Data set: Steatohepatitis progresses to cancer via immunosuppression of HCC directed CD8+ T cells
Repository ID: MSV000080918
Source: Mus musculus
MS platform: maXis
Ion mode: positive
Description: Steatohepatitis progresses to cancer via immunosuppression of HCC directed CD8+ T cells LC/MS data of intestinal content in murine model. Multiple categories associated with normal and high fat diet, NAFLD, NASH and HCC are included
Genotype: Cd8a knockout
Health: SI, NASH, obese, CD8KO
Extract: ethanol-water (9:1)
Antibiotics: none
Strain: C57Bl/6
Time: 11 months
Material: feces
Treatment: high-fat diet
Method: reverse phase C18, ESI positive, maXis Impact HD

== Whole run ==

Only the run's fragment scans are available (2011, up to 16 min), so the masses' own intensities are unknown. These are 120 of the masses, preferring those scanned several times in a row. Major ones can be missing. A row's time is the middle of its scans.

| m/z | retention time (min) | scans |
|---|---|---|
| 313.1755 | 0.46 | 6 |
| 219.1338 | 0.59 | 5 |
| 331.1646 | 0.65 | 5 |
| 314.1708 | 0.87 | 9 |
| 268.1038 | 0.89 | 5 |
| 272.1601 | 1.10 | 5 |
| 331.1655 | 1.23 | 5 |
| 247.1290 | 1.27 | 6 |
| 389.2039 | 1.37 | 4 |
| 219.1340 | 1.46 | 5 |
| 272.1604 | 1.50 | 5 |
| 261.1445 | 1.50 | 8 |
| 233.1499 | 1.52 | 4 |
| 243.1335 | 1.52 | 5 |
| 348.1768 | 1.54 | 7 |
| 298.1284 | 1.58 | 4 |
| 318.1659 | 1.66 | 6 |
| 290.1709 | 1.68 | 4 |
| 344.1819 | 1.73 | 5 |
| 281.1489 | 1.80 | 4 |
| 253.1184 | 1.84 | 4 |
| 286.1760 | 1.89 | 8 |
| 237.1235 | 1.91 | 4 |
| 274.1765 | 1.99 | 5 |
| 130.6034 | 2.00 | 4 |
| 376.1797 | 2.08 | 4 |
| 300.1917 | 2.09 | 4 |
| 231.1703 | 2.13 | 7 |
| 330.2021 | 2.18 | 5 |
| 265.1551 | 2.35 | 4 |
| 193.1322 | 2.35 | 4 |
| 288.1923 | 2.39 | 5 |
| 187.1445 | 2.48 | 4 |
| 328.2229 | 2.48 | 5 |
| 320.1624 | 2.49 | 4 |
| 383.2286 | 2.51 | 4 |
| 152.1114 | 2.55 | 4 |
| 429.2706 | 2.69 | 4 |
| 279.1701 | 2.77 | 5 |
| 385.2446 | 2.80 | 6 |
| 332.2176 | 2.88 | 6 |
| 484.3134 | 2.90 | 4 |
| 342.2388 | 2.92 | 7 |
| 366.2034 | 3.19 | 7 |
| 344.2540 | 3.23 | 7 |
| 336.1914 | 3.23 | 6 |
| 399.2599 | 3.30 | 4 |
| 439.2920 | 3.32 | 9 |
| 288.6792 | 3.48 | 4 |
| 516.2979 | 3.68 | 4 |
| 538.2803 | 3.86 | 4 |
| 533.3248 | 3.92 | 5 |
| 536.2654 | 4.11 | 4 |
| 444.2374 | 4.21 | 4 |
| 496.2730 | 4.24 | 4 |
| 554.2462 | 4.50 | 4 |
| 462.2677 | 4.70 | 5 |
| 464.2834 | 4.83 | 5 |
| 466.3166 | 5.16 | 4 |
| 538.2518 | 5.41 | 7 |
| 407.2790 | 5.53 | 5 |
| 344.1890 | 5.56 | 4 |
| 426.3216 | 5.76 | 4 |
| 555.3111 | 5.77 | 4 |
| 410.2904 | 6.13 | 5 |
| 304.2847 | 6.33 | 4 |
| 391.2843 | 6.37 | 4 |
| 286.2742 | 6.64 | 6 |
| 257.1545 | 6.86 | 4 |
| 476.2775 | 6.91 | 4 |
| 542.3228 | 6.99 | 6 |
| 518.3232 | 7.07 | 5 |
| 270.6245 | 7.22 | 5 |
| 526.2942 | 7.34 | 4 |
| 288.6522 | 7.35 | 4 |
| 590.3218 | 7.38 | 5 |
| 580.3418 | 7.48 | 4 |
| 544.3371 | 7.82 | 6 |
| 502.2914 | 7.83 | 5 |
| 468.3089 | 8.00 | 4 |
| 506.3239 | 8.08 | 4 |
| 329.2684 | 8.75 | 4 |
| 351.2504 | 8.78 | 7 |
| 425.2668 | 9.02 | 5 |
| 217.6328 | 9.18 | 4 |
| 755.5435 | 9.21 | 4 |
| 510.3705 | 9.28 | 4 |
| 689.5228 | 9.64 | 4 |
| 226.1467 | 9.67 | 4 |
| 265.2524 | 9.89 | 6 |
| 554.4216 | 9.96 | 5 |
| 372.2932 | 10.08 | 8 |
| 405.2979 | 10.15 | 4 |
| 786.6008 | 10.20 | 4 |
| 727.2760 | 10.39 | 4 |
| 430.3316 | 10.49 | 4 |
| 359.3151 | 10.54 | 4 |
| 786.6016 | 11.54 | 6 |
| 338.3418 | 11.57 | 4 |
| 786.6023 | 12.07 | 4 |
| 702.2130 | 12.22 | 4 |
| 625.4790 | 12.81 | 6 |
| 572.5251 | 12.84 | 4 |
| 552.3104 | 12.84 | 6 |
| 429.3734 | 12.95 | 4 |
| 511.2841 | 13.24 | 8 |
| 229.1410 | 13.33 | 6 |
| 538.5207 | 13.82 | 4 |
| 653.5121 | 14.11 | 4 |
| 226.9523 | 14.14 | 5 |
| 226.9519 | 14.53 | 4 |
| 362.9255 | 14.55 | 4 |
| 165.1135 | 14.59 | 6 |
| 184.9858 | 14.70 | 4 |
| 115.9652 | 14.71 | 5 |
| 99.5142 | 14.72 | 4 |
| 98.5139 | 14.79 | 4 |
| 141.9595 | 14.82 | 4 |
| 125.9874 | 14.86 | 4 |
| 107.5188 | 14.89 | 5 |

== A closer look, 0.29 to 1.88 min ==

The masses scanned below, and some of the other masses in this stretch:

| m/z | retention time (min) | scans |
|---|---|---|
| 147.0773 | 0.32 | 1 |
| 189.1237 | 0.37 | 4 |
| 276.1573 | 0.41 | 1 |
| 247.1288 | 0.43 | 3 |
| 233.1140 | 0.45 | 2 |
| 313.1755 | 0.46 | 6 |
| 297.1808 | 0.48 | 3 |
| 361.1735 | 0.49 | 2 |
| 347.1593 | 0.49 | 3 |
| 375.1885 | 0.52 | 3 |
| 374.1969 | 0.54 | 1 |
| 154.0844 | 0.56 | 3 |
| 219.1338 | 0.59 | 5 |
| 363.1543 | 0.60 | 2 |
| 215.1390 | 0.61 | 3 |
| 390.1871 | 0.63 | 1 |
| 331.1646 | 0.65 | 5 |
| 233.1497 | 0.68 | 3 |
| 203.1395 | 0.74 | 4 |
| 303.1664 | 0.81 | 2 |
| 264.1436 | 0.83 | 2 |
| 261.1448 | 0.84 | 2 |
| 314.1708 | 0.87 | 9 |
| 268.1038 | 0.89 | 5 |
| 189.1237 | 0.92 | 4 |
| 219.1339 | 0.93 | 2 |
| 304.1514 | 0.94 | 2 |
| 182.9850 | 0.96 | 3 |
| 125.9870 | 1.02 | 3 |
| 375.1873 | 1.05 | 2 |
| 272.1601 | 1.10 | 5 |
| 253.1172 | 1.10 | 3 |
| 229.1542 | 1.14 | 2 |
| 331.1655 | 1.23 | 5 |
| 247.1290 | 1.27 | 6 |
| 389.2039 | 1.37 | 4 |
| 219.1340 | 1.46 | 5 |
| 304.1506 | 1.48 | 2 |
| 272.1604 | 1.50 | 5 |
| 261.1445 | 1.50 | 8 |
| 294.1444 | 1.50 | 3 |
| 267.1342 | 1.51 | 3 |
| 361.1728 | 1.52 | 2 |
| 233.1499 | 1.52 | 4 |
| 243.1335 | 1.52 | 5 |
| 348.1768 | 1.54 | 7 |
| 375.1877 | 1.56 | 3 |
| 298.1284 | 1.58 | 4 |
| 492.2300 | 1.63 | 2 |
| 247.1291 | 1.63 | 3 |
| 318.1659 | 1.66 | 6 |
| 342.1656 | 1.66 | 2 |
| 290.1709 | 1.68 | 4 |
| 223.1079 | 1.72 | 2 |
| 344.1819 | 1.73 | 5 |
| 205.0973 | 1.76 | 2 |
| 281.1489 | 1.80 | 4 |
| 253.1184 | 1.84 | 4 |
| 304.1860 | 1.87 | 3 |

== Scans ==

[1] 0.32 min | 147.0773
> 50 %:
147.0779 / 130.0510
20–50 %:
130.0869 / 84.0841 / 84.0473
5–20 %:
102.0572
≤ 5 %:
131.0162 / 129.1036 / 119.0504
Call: Mass differences fit NH3 to 130.0510, CH3NO to 102.0572. Low-mass fragments fit 130.0510 C5H8NO3+.

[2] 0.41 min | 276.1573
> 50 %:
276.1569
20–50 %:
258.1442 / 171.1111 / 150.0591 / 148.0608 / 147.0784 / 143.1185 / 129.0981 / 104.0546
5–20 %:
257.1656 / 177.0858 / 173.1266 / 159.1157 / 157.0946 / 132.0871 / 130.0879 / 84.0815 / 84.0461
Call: Low-mass fragments fit 143.1185 C7H15N2O+, 84.0815 C5H10N+. Commonly read as 84.0815 (lysine or pipecolate immonium), though other structures fit.

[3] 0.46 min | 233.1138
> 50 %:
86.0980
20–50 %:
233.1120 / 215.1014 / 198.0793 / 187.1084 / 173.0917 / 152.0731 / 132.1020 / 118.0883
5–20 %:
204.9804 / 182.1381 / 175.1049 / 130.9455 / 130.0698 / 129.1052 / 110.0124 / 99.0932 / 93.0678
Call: Composition C9H17N2O5+; not identified further.

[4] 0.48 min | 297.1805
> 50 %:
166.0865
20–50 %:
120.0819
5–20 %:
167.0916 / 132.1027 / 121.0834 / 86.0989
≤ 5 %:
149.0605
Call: Composition C15H25N2O4+; not identified further. (p = 0.99).
Peak assignments:
  120.0819 C8H10N+ (loss of C7H15NO4)
  132.1027 C6H14NO2+ (loss of C9H11NO2)
  149.0605 C9H9O2+ (loss of C6H16N2O2)
  166.0865 C9H12NO2+ (loss of C6H13NO2)

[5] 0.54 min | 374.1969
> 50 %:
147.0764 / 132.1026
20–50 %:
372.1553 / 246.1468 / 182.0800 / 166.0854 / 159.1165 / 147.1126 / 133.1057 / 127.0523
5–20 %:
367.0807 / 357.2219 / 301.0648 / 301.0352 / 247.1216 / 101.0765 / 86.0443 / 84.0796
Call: Best ion formula, uncertain: C21H28NO5+. Some main peaks are unassigned, so the spectrum may be mixed.

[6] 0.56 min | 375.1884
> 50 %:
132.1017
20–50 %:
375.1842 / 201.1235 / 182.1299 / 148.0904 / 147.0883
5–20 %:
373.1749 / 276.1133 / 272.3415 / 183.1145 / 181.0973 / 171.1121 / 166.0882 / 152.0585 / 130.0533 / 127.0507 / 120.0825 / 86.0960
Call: Low-mass fragments fit 127.0507 C5H7N2O2+, 86.0960 C5H12N+. Commonly read as 86.0960 (leucine or isoleucine immonium), though other structures fit.

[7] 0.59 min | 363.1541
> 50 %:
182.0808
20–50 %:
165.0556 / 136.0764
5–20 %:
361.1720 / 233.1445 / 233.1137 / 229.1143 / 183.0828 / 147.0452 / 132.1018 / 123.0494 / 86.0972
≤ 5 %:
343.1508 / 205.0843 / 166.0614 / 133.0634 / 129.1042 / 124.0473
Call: Composition C18H23N2O6+; not identified further. (p = 1.00).
Peak assignments:
  86.0972 C5H12N+
  132.1018 C6H14NO2+
  136.0764 C8H10NO+
  147.0452 C9H7O2+
  165.0556 C9H9O3+ (loss of C9H14N2O3)
  182.0808 C9H12NO3+ (loss of C9H11NO3)
  233.1137 C9H17N2O5+ (loss of C9H6O)

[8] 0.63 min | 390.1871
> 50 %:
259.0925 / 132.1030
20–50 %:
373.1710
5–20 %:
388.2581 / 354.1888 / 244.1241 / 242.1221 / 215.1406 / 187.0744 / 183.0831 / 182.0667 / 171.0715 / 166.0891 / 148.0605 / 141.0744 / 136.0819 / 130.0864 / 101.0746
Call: Best ion formula, uncertain: C16H28N3O8+. (p = 0.53).
Peak assignments:
  130.0864 C6H12NO2+
  132.1030 C6H14NO2+
  148.0605 C5H10NO4+
  182.0667 C5H12NO6+
  187.0744 C10H9N3O+•
  215.1406 C10H19N2O3+ (loss of C6H9NO5)
  259.0925 C10H15N2O6+ (loss of C6H13NO2)
Structure candidates for C16H27N3O8 [M+H]+, most likely first:
  Glu-Glu-Leu, CC(C)CC(NC(=O)C(CCC(=O)O)NC(=O)C(N)CCC(=O)O)C(=O)O: 18%
  Glu-Glu-Ile, CCC(C)C(NC(=O)C(CCC(=O)O)NC(=O)C(N)CCC(=O)O)C(=O)O: 8%
  other: 74%

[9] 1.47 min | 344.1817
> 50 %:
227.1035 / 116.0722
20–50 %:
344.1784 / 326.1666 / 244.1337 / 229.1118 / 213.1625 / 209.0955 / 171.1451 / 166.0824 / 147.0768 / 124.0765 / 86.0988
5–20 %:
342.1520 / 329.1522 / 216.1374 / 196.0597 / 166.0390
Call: Low-mass fragments fit 147.0768 C5H11N2O3+, 124.0765 C7H10NO+.

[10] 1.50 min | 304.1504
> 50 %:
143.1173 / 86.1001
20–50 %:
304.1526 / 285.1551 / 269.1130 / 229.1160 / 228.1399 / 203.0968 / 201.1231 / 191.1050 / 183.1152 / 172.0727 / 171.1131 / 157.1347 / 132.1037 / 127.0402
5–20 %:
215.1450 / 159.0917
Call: Best ion formula, uncertain: C12H22N3O6+.

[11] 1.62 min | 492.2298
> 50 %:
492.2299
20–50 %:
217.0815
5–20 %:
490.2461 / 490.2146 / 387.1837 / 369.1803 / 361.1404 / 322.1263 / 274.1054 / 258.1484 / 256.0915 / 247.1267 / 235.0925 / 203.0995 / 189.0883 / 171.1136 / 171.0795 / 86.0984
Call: C19H34N5O10+; most likely C19H33N5O10 as [M+H]+. No structure assigned. (p = 0.96).
Peak assignments:
  171.0795 C10H9N3+•
  171.1136 C8H15N2O2+
  189.0883 C7H13N2O4+
  217.0815 C6H11N5O4+•
  235.0925 C8H15N2O6+
  274.1054 C10H16N3O6+
  322.1263 C11H20N3O8+ (loss of C8H14N2O2)
  361.1404 C18H21N2O6+
  492.2299 precursor

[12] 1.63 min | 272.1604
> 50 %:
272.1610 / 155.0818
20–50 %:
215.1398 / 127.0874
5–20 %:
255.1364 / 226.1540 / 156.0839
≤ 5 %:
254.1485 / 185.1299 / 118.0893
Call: Best ion formula, uncertain: C12H22N3O4+. (p = 0.80).
Peak assignments:
  127.0874 C6H11N2O+ (loss of C6H11NO3)
  155.0818 C7H11N2O2+ (loss of C5H11NO2)
  185.1299 C9H17N2O2+ (loss of C3H5NO2)
  215.1398 C10H19N2O3+ (loss of C2H3NO)
  272.1610 precursor

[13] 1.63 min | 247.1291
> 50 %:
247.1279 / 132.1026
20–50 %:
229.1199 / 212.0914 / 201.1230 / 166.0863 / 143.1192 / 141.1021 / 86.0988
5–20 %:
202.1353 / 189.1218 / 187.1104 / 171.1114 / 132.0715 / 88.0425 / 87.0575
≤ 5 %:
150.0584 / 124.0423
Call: Mass differences fit H2O to 229.1199. Low-mass fragments fit 143.1192 C7H15N2O+, 132.1026 C6H14NO2+.

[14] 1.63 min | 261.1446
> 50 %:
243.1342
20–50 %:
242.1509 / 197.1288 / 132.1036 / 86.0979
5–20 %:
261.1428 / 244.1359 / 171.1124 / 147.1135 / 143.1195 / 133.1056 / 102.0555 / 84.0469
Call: Composition C11H21N2O5+; not identified further. A better scan would help confirm this. (p = 0.95).
Peak assignments:
  102.0555 C4H8NO2+ (loss of C7H13NO3)
  147.1135 C6H15N2O2+ (loss of C5H6O3)
  197.1288 C10H17N2O2+ (loss of CH2O2 + H2O)
  243.1342 C11H19N2O4+ (loss of H2O)
  261.1428 precursor

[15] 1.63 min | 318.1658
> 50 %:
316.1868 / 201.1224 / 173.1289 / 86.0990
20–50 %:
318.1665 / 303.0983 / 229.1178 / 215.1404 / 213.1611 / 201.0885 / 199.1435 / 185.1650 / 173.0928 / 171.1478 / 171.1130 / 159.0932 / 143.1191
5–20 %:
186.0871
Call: Best ion formula, uncertain: C13H24N3O6+.

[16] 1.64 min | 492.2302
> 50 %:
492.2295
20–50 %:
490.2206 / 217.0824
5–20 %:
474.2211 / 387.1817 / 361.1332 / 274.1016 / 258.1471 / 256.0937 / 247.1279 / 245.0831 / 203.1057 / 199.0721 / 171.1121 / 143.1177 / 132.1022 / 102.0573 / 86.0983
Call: C19H34N5O10+; most likely C19H33N5O10 as [M+H]+. No structure assigned. A better scan would help confirm this. (p = 0.92).
Peak assignments:
  132.1022 C6H14NO2+
  143.1177 C7H15N2O+
  199.0721 C8H11N2O4+
  203.1057 C11H13N3O+•
  217.0824 C8H13N2O5+
  256.0937 C10H14N3O5+
  474.2211 C19H32N5O9+ (loss of H2O)
  492.2295 precursor

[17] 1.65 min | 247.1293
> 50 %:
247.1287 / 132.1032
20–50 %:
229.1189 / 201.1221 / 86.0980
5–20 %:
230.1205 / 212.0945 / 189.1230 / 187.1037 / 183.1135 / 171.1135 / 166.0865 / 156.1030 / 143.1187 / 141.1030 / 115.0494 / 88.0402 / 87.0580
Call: [M+H]+ of C10H18N2O5; a weak lead is aspartylleucine, CC(C)CC(NC(=O)C(N)CC(=O)O)C(=O)O or something close to it. (p = 0.59).
Peak assignments:
  88.0402 C3H6NO2+ (loss of C7H13NO3)
  132.1032 C6H14NO2+ (loss of C4H5NO3)
  141.1030 C7H13N2O+ (loss of C3H6O4)
  143.1187 C7H15N2O+ (loss of C3H4O4)
  156.1030 C8H14NO2+ (loss of C2H5NO3)
  166.0865 C9H12NO2+
  171.1135 C8H15N2O2+ (loss of C2H4O3)
  183.1135 C9H15N2O2+ (loss of CH2O2 + H2O)
  189.1230 C8H17N2O3+ (loss of C2H2O2)
  229.1189 C10H17N2O4+ (loss of H2O)
  247.1287 precursor

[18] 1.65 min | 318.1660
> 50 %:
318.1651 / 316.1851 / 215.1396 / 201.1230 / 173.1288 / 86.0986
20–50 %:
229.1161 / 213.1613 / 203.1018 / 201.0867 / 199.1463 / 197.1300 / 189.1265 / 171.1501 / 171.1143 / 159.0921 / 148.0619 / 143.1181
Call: Best ion formula, uncertain: C13H24N3O6+. (p = 0.63).
Peak assignments:
  143.1181 C7H15N2O+ (loss of C6H9NO5)
  148.0619 C5H10NO4+ (loss of C8H14N2O2)
  159.0921 C10H11N2+
  171.1143 C8H15N2O2+ (loss of C5H9NO4)
  171.1501 C9H19N2O+ (loss of C4H5NO5)
  173.1288 C8H17N2O2+ (loss of C5H7NO4)
  189.1265 C11H15N3+•
  197.1300 C10H17N2O2+ (loss of C3H7NO4)
  201.0867 C8H13N2O4+ (loss of C5H11NO2)
  201.1230 C9H17N2O3+ (loss of C4H7NO3)
  213.1613 C11H21N2O2+ (loss of C2H3NO4)
  215.1396 C10H19N2O3+ (loss of C3H5NO3)
  318.1651 precursor

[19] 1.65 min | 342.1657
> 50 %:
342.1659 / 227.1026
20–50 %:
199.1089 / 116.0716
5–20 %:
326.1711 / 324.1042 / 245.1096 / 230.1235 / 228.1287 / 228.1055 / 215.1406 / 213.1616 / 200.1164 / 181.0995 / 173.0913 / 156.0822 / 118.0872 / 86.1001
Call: C15H24N3O6+; most likely C15H23N3O6 as [M+H]+. No structure assigned. (p = 0.80).
Peak assignments:
  116.0716 C5H10NO2+
  118.0872 C5H12NO2+
  156.0822 C11H10N+
  199.1089 C9H15N2O3+ (loss of C6H9NO3)
  213.1616 C11H21N2O2+ (loss of C4H3NO4)
  215.1406 C10H19N2O3+ (loss of C5H5NO3)
  227.1026 C10H15N2O4+ (loss of C5H9NO2)
  342.1659 precursor

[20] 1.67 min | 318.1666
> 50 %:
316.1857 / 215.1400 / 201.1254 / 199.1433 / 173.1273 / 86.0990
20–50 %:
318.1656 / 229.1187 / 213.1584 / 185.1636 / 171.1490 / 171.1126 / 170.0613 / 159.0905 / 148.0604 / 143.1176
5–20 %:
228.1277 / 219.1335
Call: Best ion formula, uncertain: C13H24N3O6+. A better scan would help confirm this.

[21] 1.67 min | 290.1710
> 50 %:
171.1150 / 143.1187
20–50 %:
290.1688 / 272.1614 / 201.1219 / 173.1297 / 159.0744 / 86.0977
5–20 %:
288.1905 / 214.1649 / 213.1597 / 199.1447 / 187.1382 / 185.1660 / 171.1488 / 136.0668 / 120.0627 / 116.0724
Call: C12H24N3O5+; most likely C12H23N3O5 as [M+H]+. No structure assigned. (p = 0.79).
Peak assignments:
  86.0977 C5H12N+
  143.1187 C7H15N2O+ (loss of C5H9NO4)
  173.1297 C8H17N2O2+ (loss of C4H7NO3)
  185.1660 C10H21N2O+ (loss of C2H3NO4)
  199.1447 C10H19N2O2+ (loss of C2H5NO3)
  213.1597 C11H21N2O2+ (loss of CH3NO3)
  272.1614 C12H22N3O4+ (loss of H2O)
  290.1688 precursor
Structure candidates for C12H23N3O5 [M+H]+, most likely first:
  Leu-Gly-Thr, CC(C)CC(N)C(=O)NCC(=O)NC(C(=O)O)C(C)O: 13%
  Ile-Gly-Thr, CCC(C)C(N)C(=O)NCC(=O)NC(C(=O)O)C(C)O: 5%
  Gly-Ile-Thr, CCC(C)C(NC(=O)CN)C(=O)NC(C(=O)O)C(C)O: 5%
  other: 77%

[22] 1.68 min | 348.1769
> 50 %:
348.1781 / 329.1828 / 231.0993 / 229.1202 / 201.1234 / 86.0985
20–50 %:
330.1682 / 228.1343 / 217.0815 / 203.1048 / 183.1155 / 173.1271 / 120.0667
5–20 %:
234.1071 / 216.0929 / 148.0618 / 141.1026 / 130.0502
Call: C14H26N3O7+; most likely C14H25N3O7 as [M+H]+. No structure assigned. (p = 0.76).
Peak assignments:
  120.0667 C4H10NO3+
  130.0502 C5H8NO3+
  141.1026 C7H13N2O+
  148.0618 C5H10NO4+
  201.1234 C9H17N2O3+ (loss of C5H9NO4)
  217.0815 C8H13N2O5+ (loss of C6H13NO2)
  228.1343 C10H18N3O3+ (loss of C4H8O4)
  229.1202 C10H17N2O4+ (loss of C4H9NO3)
  231.0993 C9H15N2O5+ (loss of C5H11NO2)
  330.1682 C14H24N3O6+ (loss of H2O)
  348.1781 precursor

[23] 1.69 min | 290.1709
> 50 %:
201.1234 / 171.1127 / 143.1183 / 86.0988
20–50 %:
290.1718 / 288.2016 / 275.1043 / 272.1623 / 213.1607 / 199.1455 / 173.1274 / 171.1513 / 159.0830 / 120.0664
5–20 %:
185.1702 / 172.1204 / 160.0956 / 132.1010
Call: C12H24N3O5+; most likely C12H23N3O5 as [M+H]+. No structure assigned. (p = 0.75).
Peak assignments:
  120.0664 C4H10NO3+ (loss of C8H14N2O2)
  143.1183 C7H15N2O+ (loss of C5H9NO4)
  171.1127 C8H15N2O2+ (loss of C4H9NO3)
  199.1455 C10H19N2O2+ (loss of C2H5NO3)
  201.1234 C9H17N2O3+ (loss of C3H7NO2)
  213.1607 C11H21N2O2+ (loss of CH3NO3)
  272.1623 C12H22N3O4+ (loss of H2O)
  290.1718 precursor
Structure candidates for C12H23N3O5 [M+H]+, most likely first:
  Leu-Gly-Thr, CC(C)CC(N)C(=O)NCC(=O)NC(C(=O)O)C(C)O: 14%
  Gly-Ile-Thr, CCC(C)C(NC(=O)CN)C(=O)NC(C(=O)O)C(C)O: 13%
  Gly-Leu-Thr, CC(C)CC(NC(=O)CN)C(=O)NC(C(=O)O)C(C)O: 8%
  Ala-Val-Thr, CC(N)C(=O)NC(C(=O)NC(C(=O)O)C(C)O)C(C)C: 8%
  other: 57%

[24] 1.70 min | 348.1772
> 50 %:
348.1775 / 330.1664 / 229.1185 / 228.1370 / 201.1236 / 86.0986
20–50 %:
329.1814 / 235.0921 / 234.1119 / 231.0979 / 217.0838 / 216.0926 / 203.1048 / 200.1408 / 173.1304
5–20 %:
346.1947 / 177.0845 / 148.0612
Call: C14H26N3O7+; most likely C14H25N3O7 as [M+H]+. No structure assigned. (p = 0.76).
Peak assignments:
  148.0612 C5H10NO4+
  200.1408 C9H18N3O2+ (loss of C5H8O5)
  201.1236 C9H17N2O3+ (loss of C5H9NO4)
  217.0838 C8H13N2O5+ (loss of C6H13NO2)
  229.1185 C10H17N2O4+ (loss of C4H9NO3)
  231.0979 C9H15N2O5+ (loss of C5H11NO2)
  235.0921 C8H15N2O6+ (loss of C6H11NO)
  330.1664 C14H24N3O6+ (loss of H2O)
  348.1775 precursor

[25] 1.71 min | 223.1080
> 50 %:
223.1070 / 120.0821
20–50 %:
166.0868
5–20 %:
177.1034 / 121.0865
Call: Formula candidates: C11H15N2O3+ 0.96. If right, neutral C11H14N2O3, [M+H]+. Under C11H15N2O3+: fragment formulas: 177.1034 C10H13N2O+, 166.0868 C9H12NO2+, 120.0821 C8H10N+. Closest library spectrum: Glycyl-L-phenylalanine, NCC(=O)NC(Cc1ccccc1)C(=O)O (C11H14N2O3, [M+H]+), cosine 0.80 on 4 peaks; too weak to name it.

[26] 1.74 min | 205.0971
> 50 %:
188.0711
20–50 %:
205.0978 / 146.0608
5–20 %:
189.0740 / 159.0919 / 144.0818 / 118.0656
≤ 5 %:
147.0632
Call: Tryptophan, C11H12N2O2, [M+H]+, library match (level 2). SMILES NC(Cc1c[nH]c2ccccc12)C(=O)O Could also be O=C(O)CNCc1c[nH]c2ccccc12.
Peak assignments:
  118.0656 C8H8N+ (loss of C3H5NO2)
  144.0818 C10H10N+ (loss of CH3NO2)
  146.0608 C9H8NO+ (loss of C2H5NO)
  159.0919 C10H11N2+ (loss of CH2O2)
  188.0711 C11H10NO2+ (loss of NH3)
  205.0978 precursor

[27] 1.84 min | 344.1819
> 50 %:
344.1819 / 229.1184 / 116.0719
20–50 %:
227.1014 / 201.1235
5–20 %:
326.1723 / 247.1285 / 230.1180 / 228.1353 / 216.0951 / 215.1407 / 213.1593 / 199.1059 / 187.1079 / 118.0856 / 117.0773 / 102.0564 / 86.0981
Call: [M+H]+ of C15H25N3O6; a weak lead is Val-Glu-Pro, CC(C)C(N)C(=O)NC(CCC(=O)O)C(=O)N1CCCC1C(=O)O or something close to it. (p = 0.61).
Peak assignments:
  116.0719 C5H10NO2+
  187.1079 C8H15N2O3+ (loss of C7H11NO3)
  201.1235 C9H17N2O3+ (loss of C6H9NO3)
  215.1407 C10H19N2O3+ (loss of C5H7NO3)
  228.1353 C10H18N3O3+ (loss of C5H8O3)
  229.1184 C10H17N2O4+ (loss of C5H9NO2)
  230.1180 C14H16NO2+
  247.1285 C10H19N2O5+ (loss of C5H7NO)
  326.1723 C15H24N3O5+ (loss of H2O)
  344.1819 precursor

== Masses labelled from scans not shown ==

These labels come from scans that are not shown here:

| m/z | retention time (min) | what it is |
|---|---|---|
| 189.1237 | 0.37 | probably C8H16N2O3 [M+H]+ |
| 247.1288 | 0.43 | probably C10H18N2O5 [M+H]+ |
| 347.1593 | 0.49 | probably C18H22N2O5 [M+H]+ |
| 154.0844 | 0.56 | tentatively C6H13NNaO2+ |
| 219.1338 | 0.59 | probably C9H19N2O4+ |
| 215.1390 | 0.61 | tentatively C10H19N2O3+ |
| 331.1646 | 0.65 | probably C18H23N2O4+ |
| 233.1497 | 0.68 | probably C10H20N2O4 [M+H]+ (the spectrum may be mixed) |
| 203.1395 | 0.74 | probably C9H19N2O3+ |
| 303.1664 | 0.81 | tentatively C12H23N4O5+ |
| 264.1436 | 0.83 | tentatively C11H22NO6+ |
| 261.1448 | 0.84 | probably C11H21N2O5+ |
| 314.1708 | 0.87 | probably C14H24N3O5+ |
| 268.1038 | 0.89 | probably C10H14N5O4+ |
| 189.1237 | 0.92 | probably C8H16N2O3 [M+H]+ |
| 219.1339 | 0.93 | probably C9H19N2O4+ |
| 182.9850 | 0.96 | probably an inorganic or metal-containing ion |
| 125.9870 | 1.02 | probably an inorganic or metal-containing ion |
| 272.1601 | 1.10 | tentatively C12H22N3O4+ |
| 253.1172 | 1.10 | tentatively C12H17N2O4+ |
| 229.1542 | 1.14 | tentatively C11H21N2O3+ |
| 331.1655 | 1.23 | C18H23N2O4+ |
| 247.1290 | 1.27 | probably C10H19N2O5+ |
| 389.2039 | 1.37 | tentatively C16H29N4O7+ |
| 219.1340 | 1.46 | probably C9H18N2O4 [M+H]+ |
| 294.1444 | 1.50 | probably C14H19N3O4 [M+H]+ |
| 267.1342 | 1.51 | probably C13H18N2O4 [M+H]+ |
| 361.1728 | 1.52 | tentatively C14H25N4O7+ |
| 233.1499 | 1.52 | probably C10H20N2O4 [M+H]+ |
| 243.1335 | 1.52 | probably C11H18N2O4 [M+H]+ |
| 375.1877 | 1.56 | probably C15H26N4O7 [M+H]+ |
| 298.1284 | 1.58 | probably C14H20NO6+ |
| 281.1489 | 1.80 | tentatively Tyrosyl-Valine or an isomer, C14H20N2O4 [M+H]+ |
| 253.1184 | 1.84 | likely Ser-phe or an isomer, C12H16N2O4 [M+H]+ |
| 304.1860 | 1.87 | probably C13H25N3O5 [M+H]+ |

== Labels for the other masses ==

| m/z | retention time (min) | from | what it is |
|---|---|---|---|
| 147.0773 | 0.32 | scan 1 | not assigned |
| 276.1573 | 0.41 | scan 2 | not assigned |
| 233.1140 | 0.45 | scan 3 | probably C9H17N2O5+ |
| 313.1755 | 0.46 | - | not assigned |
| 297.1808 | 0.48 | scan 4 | C15H25N2O4+ |
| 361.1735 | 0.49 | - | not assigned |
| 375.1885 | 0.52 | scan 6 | not assigned |
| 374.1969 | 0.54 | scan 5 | tentatively C21H28NO5+ (the spectrum may be mixed) |
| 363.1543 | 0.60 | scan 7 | C18H23N2O6+ |
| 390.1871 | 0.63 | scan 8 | tentatively C16H28N3O8+ |
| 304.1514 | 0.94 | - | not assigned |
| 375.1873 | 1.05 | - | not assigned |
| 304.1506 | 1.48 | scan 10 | tentatively C12H22N3O6+ |
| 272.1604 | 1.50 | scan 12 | tentatively C12H22N3O4+ |
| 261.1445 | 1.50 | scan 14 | probably C11H21N2O5+ |
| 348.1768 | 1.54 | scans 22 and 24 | probably C14H25N3O7 [M+H]+ |
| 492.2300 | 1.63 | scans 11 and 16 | probably C19H33N5O10 [M+H]+ |
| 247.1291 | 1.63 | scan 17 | tentatively aspartylleucine or an isomer, C10H18N2O5 [M+H]+ |
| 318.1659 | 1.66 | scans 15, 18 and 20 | tentatively C13H24N3O6+ |
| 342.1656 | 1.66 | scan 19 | probably C15H23N3O6 [M+H]+ |
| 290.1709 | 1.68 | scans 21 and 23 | probably C12H23N3O5 [M+H]+ |
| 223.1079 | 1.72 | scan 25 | not assigned |
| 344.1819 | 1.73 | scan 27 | tentatively Val-Glu-Pro or an isomer, C15H25N3O6 [M+H]+ |
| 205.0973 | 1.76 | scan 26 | putatively Tryptophan or an isomer, C11H12N2O2 [M+H]+ |